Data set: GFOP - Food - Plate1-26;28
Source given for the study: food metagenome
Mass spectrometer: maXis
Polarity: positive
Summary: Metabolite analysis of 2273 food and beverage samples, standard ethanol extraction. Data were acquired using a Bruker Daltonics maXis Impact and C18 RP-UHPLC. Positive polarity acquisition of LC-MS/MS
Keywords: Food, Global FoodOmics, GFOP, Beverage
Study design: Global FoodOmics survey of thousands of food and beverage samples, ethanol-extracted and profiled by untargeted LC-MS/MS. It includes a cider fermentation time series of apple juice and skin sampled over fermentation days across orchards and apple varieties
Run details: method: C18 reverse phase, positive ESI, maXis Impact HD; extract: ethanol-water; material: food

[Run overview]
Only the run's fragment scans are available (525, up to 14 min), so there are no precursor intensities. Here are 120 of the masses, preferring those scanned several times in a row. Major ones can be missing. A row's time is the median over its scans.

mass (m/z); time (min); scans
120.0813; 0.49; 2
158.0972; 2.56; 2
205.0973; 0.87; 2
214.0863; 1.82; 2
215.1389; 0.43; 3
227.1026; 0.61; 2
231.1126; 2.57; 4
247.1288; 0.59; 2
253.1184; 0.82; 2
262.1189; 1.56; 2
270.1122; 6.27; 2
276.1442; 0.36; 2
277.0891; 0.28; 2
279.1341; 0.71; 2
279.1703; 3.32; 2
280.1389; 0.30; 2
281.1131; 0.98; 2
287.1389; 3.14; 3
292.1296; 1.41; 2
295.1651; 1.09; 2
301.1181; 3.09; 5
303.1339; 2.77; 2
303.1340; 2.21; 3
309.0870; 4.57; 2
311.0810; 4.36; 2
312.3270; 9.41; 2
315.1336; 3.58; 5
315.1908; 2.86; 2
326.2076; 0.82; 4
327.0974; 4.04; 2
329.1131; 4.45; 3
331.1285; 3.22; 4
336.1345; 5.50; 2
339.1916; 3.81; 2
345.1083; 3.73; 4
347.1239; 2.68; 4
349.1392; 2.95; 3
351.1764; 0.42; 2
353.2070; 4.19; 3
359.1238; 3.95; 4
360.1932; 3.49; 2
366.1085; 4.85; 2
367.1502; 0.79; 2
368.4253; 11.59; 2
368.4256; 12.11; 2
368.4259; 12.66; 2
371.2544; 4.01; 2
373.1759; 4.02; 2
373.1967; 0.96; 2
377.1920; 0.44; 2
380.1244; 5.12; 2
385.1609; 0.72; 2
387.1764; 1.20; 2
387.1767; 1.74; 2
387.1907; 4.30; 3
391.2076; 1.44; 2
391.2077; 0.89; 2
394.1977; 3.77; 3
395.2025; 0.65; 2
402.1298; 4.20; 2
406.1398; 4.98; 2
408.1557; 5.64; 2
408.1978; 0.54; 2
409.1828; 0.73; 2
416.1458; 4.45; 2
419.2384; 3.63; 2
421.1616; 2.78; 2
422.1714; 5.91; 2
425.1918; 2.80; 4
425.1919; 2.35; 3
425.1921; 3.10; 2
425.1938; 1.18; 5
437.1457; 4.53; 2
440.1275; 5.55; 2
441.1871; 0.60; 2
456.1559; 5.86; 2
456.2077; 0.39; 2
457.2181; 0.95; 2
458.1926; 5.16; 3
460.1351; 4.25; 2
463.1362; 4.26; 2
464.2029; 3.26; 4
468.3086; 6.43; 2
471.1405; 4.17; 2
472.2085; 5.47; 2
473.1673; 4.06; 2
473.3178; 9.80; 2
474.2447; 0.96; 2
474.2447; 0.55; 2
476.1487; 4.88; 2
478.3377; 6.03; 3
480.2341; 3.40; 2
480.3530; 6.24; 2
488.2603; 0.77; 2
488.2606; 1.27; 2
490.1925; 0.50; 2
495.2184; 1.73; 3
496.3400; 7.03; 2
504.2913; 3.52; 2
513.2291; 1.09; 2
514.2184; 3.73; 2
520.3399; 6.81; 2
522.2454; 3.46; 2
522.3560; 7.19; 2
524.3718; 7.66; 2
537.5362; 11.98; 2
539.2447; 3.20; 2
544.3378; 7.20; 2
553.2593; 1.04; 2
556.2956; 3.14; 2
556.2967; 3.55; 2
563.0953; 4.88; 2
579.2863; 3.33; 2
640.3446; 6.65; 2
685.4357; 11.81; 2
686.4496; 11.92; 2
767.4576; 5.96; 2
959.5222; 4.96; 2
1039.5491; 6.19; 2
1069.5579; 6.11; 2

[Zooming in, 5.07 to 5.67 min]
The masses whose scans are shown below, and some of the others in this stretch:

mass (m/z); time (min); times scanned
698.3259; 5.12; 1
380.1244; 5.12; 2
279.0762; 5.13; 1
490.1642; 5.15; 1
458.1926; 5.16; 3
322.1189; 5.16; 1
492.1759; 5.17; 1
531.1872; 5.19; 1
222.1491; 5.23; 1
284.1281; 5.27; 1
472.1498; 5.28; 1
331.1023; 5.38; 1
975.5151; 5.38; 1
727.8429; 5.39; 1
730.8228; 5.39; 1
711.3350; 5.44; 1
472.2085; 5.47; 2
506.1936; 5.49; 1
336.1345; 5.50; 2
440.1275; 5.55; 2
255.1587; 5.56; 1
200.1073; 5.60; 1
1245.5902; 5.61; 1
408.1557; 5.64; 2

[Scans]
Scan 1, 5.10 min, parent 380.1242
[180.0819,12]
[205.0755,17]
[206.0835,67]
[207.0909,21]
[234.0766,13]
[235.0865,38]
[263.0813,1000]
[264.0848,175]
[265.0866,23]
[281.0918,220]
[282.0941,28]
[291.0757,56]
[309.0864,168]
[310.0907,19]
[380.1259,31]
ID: Likely formula C20H17N3O5 ([M+H]+, ion C20H18N3O5+). (p = 0.96).
Chance of each structure for C20H17N3O5 [M+H]+: CC(NC(=O)c1cc2c([nH]c3ccccc32)c(-c2ccc(CO)o2)n1)C(=O)O (in silico): 0.20 | none of these: 0.80
Fragment ions: 263.0813 C16H11N2O2+ (C4H7NO3 lost) | 281.0918 C16H13N2O3+ (C4H5NO2 lost) | 380.1259 C20H18N3O5+ precursor

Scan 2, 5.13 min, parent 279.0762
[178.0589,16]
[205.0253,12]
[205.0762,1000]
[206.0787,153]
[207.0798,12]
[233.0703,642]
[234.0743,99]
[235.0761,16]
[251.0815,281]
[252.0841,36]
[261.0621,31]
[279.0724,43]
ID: Likely formula C16H10N2O3 ([M+H]+, ion C16H11N2O3+). (p = 0.99).
Chance of each structure for C16H10N2O3 [M+H]+: 1-(furan-3-yl)-9H-pyrido[3,4-b]indole-3-carboxylic acid, O=C(O)c1cc2c([nH]c3ccccc32)c(-c2ccoc2)n1: 0.17 | Dehydroxymethylflazine, O=C(O)c1cc2c([nH]c3ccccc32)c(-c2ccco2)n1: 0.15 | none of these: 0.68
Fragment ions: 205.0762 C14H9N2+ (C2H2O3 lost) | 251.0815 C15H11N2O2+ (CO lost)

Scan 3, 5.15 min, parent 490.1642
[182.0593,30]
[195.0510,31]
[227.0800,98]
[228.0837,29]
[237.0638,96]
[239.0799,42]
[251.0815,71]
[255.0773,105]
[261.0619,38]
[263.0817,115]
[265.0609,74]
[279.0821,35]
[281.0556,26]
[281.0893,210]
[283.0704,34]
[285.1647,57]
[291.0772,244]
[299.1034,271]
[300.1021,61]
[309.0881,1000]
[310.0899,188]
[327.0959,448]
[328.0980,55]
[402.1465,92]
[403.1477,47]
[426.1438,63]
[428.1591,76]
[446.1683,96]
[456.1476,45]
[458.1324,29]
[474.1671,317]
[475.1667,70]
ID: Tentative composition C23H28N3O7S+. (p = 0.53).
Fragment ions: 251.0815 C15H11N2O2+ | 255.0773 C14H11N2O3+ | 263.0817 C16H11N2O2+ | 265.0609 C15H9N2O3+ | 281.0893 C13H15NO6+• | 285.1647 C22H21+ | 291.0772 C17H11N2O3+ | 299.1034 C16H15N2O4+ (C7H13NO3S lost) | 327.0959 C21H15N2S+

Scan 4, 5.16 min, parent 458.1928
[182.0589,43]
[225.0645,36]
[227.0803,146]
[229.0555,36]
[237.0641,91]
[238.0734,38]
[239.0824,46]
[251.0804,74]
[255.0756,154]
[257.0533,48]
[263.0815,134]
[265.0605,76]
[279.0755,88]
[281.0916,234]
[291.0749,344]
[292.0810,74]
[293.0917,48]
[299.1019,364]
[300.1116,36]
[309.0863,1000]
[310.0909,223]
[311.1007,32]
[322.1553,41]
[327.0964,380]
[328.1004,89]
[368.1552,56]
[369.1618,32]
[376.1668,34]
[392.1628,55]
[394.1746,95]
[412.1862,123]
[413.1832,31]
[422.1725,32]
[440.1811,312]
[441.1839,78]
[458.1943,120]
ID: Likely formula C23H27N3O7 ([M+H]+, ion C23H28N3O7+).

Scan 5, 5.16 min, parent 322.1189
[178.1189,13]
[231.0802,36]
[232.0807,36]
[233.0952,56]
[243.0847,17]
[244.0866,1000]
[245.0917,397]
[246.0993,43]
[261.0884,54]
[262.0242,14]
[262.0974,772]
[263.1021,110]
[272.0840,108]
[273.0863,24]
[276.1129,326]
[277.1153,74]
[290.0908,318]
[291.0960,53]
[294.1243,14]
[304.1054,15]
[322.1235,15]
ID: Likely formula C18H15N3O3 ([M+H]+, ion C18H16N3O3+). (p = 0.98).
Fragment ions: 244.0866 C16H10N3+ (C2H6O3 lost) | 262.0974 C16H12N3O+ (C2H4O2 lost) | 276.1129 C17H14N3O+ (CH2O2 lost)

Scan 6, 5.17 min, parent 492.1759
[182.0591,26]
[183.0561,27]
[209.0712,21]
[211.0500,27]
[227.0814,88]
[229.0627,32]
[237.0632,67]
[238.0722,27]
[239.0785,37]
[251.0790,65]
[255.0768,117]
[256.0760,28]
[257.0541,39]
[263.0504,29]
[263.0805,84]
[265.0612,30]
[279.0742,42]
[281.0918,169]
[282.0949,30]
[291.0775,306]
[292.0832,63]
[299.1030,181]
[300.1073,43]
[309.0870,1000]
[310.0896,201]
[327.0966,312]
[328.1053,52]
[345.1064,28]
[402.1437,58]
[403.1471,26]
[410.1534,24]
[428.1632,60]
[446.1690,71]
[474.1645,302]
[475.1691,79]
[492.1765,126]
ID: Likely formula C26H25N3O7 ([M+H]+, ion C26H26N3O7+). (p = 0.97).
Fragment ions: 227.0814 C13H11N2O2+ | 255.0768 C14H11N2O3+ | 281.0918 C16H13N2O3+ | 291.0775 C17H11N2O3+ | 299.1030 C16H15N2O4+ (C10H11NO3 lost) | 309.0870 C17H13N2O4+ (C9H13NO3 lost) | 492.1765 C26H26N3O7+ precursor

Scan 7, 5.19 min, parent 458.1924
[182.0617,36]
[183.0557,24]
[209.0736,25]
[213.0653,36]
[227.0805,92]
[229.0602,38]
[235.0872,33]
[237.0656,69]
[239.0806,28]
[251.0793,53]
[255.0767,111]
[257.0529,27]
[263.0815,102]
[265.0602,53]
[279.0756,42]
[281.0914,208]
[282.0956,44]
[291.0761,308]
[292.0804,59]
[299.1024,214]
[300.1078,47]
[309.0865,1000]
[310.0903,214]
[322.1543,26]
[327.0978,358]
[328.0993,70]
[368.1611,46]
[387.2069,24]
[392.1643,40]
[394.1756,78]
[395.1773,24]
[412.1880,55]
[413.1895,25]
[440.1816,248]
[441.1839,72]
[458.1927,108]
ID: Likely formula C23H27N3O7 ([M+H]+, ion C23H28N3O7+). (p = 0.93).
Fragment ions: 237.0656 C14H9N2O2+ | 255.0767 C14H11N2O3+ | 263.0815 C16H11N2O2+ (C7H17NO5 lost) | 265.0602 C15H9N2O3+ (C8H19NO4 lost) | 299.1024 C16H15N2O4+ (C7H13NO3 lost) | 309.0865 C17H13N2O4+ (C6H15NO3 lost) | 327.0978 C17H15N2O5+ (C6H13NO2 lost) | 368.1611 C20H22N3O4+ (C3H6O3 lost) | 394.1756 C22H24N3O4+ (CH2O2 + H2O lost) | 412.1880 C22H26N3O5+ (CH2O2 lost) | 440.1816 C23H26N3O6+ (H2O lost) | 458.1927 C23H28N3O7+ precursor

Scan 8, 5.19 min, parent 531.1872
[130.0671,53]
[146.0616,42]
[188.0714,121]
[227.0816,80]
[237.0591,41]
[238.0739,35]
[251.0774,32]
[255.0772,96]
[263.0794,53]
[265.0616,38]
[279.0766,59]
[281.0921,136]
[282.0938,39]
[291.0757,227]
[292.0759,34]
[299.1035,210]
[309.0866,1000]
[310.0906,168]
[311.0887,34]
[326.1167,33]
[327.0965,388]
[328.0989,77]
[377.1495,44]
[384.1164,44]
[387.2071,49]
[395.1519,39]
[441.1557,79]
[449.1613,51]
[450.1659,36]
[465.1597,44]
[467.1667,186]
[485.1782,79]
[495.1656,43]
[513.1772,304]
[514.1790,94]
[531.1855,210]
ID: Likely formula C28H26N4O7 ([M+H]+, ion C28H27N4O7+). (p = 0.98).
Fragment ions: 188.0714 C11H10NO2+ | 227.0816 C13H11N2O2+ | 255.0772 C14H11N2O3+ | 279.0766 C16H11N2O3+ | 281.0921 C16H13N2O3+ | 299.1035 C16H15N2O4+ | 309.0866 C17H13N2O4+ | 377.1495 C22H21N2O4+ (C6H6N2O3 lost) | 387.2071 C25H27N2O2+ (C3N2O5 lost) | 441.1557 C25H21N4O4+ (C3H6O3 lost) | 495.1656 C28H23N4O5+ (2 H2O lost) | 513.1772 C28H25N4O6+ (H2O lost) | 531.1855 C28H27N4O7+ precursor

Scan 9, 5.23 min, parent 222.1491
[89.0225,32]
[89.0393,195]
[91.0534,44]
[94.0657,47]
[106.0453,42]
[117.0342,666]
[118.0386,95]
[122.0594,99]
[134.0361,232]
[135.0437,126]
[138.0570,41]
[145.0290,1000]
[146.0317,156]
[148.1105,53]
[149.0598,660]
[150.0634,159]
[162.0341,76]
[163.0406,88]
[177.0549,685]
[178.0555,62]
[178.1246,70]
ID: Tentative composition C13H20NO2+. Much of the strong signal is not assigned to this ion.

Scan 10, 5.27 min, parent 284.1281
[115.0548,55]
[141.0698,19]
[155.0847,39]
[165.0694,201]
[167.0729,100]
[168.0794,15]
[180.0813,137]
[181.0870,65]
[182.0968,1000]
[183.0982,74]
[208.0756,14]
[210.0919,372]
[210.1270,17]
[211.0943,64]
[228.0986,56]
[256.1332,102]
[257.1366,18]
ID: Likely formula C17H17NO3 ([M+H]+, ion C17H18NO3+). (p = 0.97).
Fragment ions: 115.0548 C9H7+ (C8H11NO3 lost) | 165.0694 C13H9+ (C4H9NO3 lost) | 167.0729 C12H9N+• | 180.0813 C13H10N+ (C4H8O3 lost) | 182.0968 C13H12N+ (C4H6O3 lost) | 210.0919 C14H12NO+ (C3H6O2 lost) | 256.1332 C16H18NO2+ (CO lost)

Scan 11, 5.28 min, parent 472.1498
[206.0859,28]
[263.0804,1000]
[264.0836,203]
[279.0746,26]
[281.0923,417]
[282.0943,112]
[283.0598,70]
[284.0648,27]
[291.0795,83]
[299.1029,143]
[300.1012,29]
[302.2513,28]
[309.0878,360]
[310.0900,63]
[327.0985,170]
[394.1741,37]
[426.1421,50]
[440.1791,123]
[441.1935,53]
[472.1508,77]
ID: Likely formula C26H21N3O6 ([M+H]+, ion C26H22N3O6+).

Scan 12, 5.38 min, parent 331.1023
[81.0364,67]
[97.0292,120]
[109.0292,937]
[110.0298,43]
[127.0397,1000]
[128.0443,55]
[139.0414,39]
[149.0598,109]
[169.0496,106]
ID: Ion formula C14H19O9+; adduct and structure open. (p = 1.00).
Chance of each structure for C14H20O10 [M+H-H2O]+: CC(=O)OCC1OC(O)C(OC(C)=O)C(OC(C)=O)C1OC(C)=O: 0.18 | none of these: 0.82
Fragment ions: 97.0292 C5H5O2+ | 109.0292 C6H5O2+ | 127.0397 C6H7O3+ | 149.0598 C9H9O2+ (C5H10O7 lost) | 169.0496 C8H9O4+ (C6H10O5 lost)

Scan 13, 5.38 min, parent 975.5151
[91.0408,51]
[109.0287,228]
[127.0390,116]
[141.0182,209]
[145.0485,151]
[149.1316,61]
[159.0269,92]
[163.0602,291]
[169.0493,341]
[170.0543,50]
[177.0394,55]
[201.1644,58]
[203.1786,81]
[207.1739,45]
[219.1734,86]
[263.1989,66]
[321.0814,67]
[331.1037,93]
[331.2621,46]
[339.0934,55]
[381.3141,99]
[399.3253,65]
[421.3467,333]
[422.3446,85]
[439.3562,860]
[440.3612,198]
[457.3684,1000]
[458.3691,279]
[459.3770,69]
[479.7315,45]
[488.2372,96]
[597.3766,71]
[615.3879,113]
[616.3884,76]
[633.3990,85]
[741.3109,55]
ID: Likely formula C48H78O20 ([M+H]+, ion C48H79O20+). (p = 0.96).
Fragment ions: 109.0287 C6H5O2+ | 127.0390 C6H7O3+ | 141.0182 C6H5O4+ | 163.0602 C6H11O5+ | 169.0493 C8H9O4+ | 177.0394 C6H9O6+ | 201.1644 C15H21+ | 207.1739 C14H23O+ | 321.0814 C12H17O10+ | 331.1037 C14H19O9+ | 339.0934 C12H19O11+ | 399.3253 C27H43O2+ | 421.3467 C30H45O+ | 457.3684 C30H49O3+ | 633.3990 C36H57O9+

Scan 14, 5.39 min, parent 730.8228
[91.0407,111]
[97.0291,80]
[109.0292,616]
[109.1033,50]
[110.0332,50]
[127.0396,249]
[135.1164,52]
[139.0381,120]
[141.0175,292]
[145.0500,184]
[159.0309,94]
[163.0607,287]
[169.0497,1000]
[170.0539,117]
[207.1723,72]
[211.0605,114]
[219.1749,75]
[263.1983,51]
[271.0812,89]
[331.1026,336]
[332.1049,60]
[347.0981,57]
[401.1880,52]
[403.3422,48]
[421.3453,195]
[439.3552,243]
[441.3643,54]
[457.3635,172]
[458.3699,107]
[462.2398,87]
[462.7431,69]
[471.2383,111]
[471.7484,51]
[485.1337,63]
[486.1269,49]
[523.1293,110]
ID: Low-mass fragments fit 169.0497 C8H9O4+, 163.0607 C6H11O5+, 145.0500 C6H9O4+, 127.0396 C6H7O3+. Possible markers: 163.0607 (hexose oxonium). No formula scored well. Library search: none.

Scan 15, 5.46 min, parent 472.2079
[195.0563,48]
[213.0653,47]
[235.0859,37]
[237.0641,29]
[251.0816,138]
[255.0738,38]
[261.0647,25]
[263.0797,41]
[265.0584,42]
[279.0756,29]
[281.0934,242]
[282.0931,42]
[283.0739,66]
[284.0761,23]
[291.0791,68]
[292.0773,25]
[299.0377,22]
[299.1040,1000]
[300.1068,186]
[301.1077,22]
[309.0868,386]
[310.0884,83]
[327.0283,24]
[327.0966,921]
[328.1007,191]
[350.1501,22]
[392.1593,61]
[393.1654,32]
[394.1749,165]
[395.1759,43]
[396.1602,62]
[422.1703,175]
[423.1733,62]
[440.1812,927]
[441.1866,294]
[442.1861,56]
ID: Likely formula C24H29N3O7 ([M+H]+, ion C24H30N3O7+). (p = 0.89).
Fragment ions: 195.0563 C12H7N2O+ | 213.0653 C12H9N2O2+ | 251.0816 C15H11N2O2+ | 281.0934 C16H13N2O3+ (C8H17NO4 lost) | 299.1040 C16H15N2O4+ (C8H15NO3 lost) | 309.0868 C17H13N2O4+ (C7H17NO3 lost) | 394.1749 C19H26N2O7+• | 440.1812 C23H26N3O6+ (CH4O lost)

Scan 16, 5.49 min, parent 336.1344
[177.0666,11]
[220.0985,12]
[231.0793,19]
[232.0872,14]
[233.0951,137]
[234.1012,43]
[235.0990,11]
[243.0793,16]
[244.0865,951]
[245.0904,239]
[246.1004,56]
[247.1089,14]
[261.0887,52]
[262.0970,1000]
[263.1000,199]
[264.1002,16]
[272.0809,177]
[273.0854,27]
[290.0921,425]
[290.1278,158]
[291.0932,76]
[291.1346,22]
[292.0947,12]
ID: Likely formula C19H17N3O3 ([M+H]+, ion C19H18N3O3+). (p = 0.96).
Fragment ions: 233.0951 C15H11N3+• | 244.0865 C16H10N3+ (C3H8O3 lost) | 262.0970 C16H12N3O+ (C3H6O2 lost) | 290.0921 C17H12N3O2+ (C2H6O lost)

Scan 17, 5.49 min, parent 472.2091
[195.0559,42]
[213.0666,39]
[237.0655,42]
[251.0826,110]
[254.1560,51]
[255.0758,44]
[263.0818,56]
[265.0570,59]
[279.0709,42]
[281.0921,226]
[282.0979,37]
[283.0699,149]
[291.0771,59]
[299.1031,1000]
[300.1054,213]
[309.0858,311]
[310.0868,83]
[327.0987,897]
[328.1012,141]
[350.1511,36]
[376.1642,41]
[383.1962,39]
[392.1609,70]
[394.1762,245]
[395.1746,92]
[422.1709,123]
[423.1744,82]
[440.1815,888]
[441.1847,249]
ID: Likely formula C24H29N3O7 ([M+H]+, ion C24H30N3O7+). (p = 0.89).
Fragment ions: 195.0559 C12H7N2O+ | 237.0655 C14H9N2O2+ | 251.0826 C15H11N2O2+ | 255.0758 C14H11N2O3+ | 263.0818 C16H11N2O2+ | 281.0921 C16H13N2O3+ (C8H17NO4 lost) | 283.0699 C12H13NO7+• | 299.1031 C16H15N2O4+ (C8H15NO3 lost) | 327.0987 C17H15N2O5+ (C7H15NO2 lost) | 392.1609 C22H22N3O4+ | 394.1762 C22H24N3O4+ (C2H6O3 lost) | 422.1709 C23H24N3O5+ | 440.1815 C23H26N3O6+ (CH4O lost)

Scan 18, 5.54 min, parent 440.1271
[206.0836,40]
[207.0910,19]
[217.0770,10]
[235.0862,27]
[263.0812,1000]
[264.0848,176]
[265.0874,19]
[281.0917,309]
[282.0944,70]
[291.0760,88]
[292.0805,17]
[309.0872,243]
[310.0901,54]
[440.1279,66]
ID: Likely formula C22H21N3O5S ([M+H]+, ion C22H22N3O5S+). (p = 0.99).
Chance of each structure for C22H21N3O5S [M+H]+: CSCCC(NC(=O)c1cc2c([nH]c3ccccc32)c(-c2ccc(CO)o2)n1)C(=O)O (in silico): 0.22 | none of these: 0.78
Fragment ions: 263.0812 C16H11N2O2+ (C6H11NO3S lost) | 281.0917 C16H13N2O3+ (C6H9NO2S lost) | 291.0760 C17H11N2O3+ (C5H11NO2S lost) | 309.0872 C17H13N2O4+ (C5H9NOS lost) | 440.1279 C22H22N3O5S+ precursor

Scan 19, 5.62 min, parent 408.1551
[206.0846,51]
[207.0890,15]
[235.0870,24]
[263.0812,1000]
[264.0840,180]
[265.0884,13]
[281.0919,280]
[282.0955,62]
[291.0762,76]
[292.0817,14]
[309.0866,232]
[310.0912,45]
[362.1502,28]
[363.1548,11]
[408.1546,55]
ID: Likely formula C22H21N3O5 ([M+H]+, ion C22H22N3O5+). (p = 0.93).
Chance of each structure for C22H21N3O5 [M+H]+: CC(C)C(NC(=O)c1cc2c([nH]c3ccccc32)c(-c2ccc(CO)o2)n1)C(=O)O (in silico): 0.23 | none of these: 0.77
Fragment ions: 263.0812 C16H11N2O2+ (C6H11NO3 lost) | 281.0919 C16H13N2O3+ (C6H9NO2 lost) | 291.0762 C17H11N2O3+ (C5H11NO2 lost) | 309.0866 C17H13N2O4+ (C5H9NO lost) | 408.1546 C22H22N3O5+ precursor

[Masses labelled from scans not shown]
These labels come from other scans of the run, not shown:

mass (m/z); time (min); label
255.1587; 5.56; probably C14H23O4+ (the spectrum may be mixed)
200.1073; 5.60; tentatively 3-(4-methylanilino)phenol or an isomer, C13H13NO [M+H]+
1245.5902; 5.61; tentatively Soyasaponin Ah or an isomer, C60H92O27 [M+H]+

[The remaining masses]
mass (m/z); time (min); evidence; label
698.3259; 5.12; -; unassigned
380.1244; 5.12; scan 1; probably C20H17N3O5 [M+H]+
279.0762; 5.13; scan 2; probably C16H10N2O3 [M+H]+
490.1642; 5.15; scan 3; tentatively C23H28N3O7S+
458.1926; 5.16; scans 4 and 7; probably C23H27N3O7 [M+H]+
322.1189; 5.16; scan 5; probably C18H15N3O3 [M+H]+
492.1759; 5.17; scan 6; probably C26H25N3O7 [M+H]+
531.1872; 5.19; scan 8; probably C28H26N4O7 [M+H]+
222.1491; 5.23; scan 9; tentatively C13H20NO2+ (the spectrum may be mixed)
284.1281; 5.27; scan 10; probably C17H17NO3 [M+H]+
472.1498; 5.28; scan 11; probably C26H21N3O6 [M+H]+
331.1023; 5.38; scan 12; C14H19O9+
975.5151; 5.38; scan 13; probably C48H78O20 [M+H]+
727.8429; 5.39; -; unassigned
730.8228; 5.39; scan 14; unassigned
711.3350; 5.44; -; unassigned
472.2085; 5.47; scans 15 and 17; probably C24H29N3O7 [M+H]+
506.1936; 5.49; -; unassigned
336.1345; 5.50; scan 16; probably C19H17N3O3 [M+H]+
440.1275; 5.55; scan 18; probably C22H21N3O5S [M+H]+
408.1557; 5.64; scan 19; probably C22H21N3O5 [M+H]+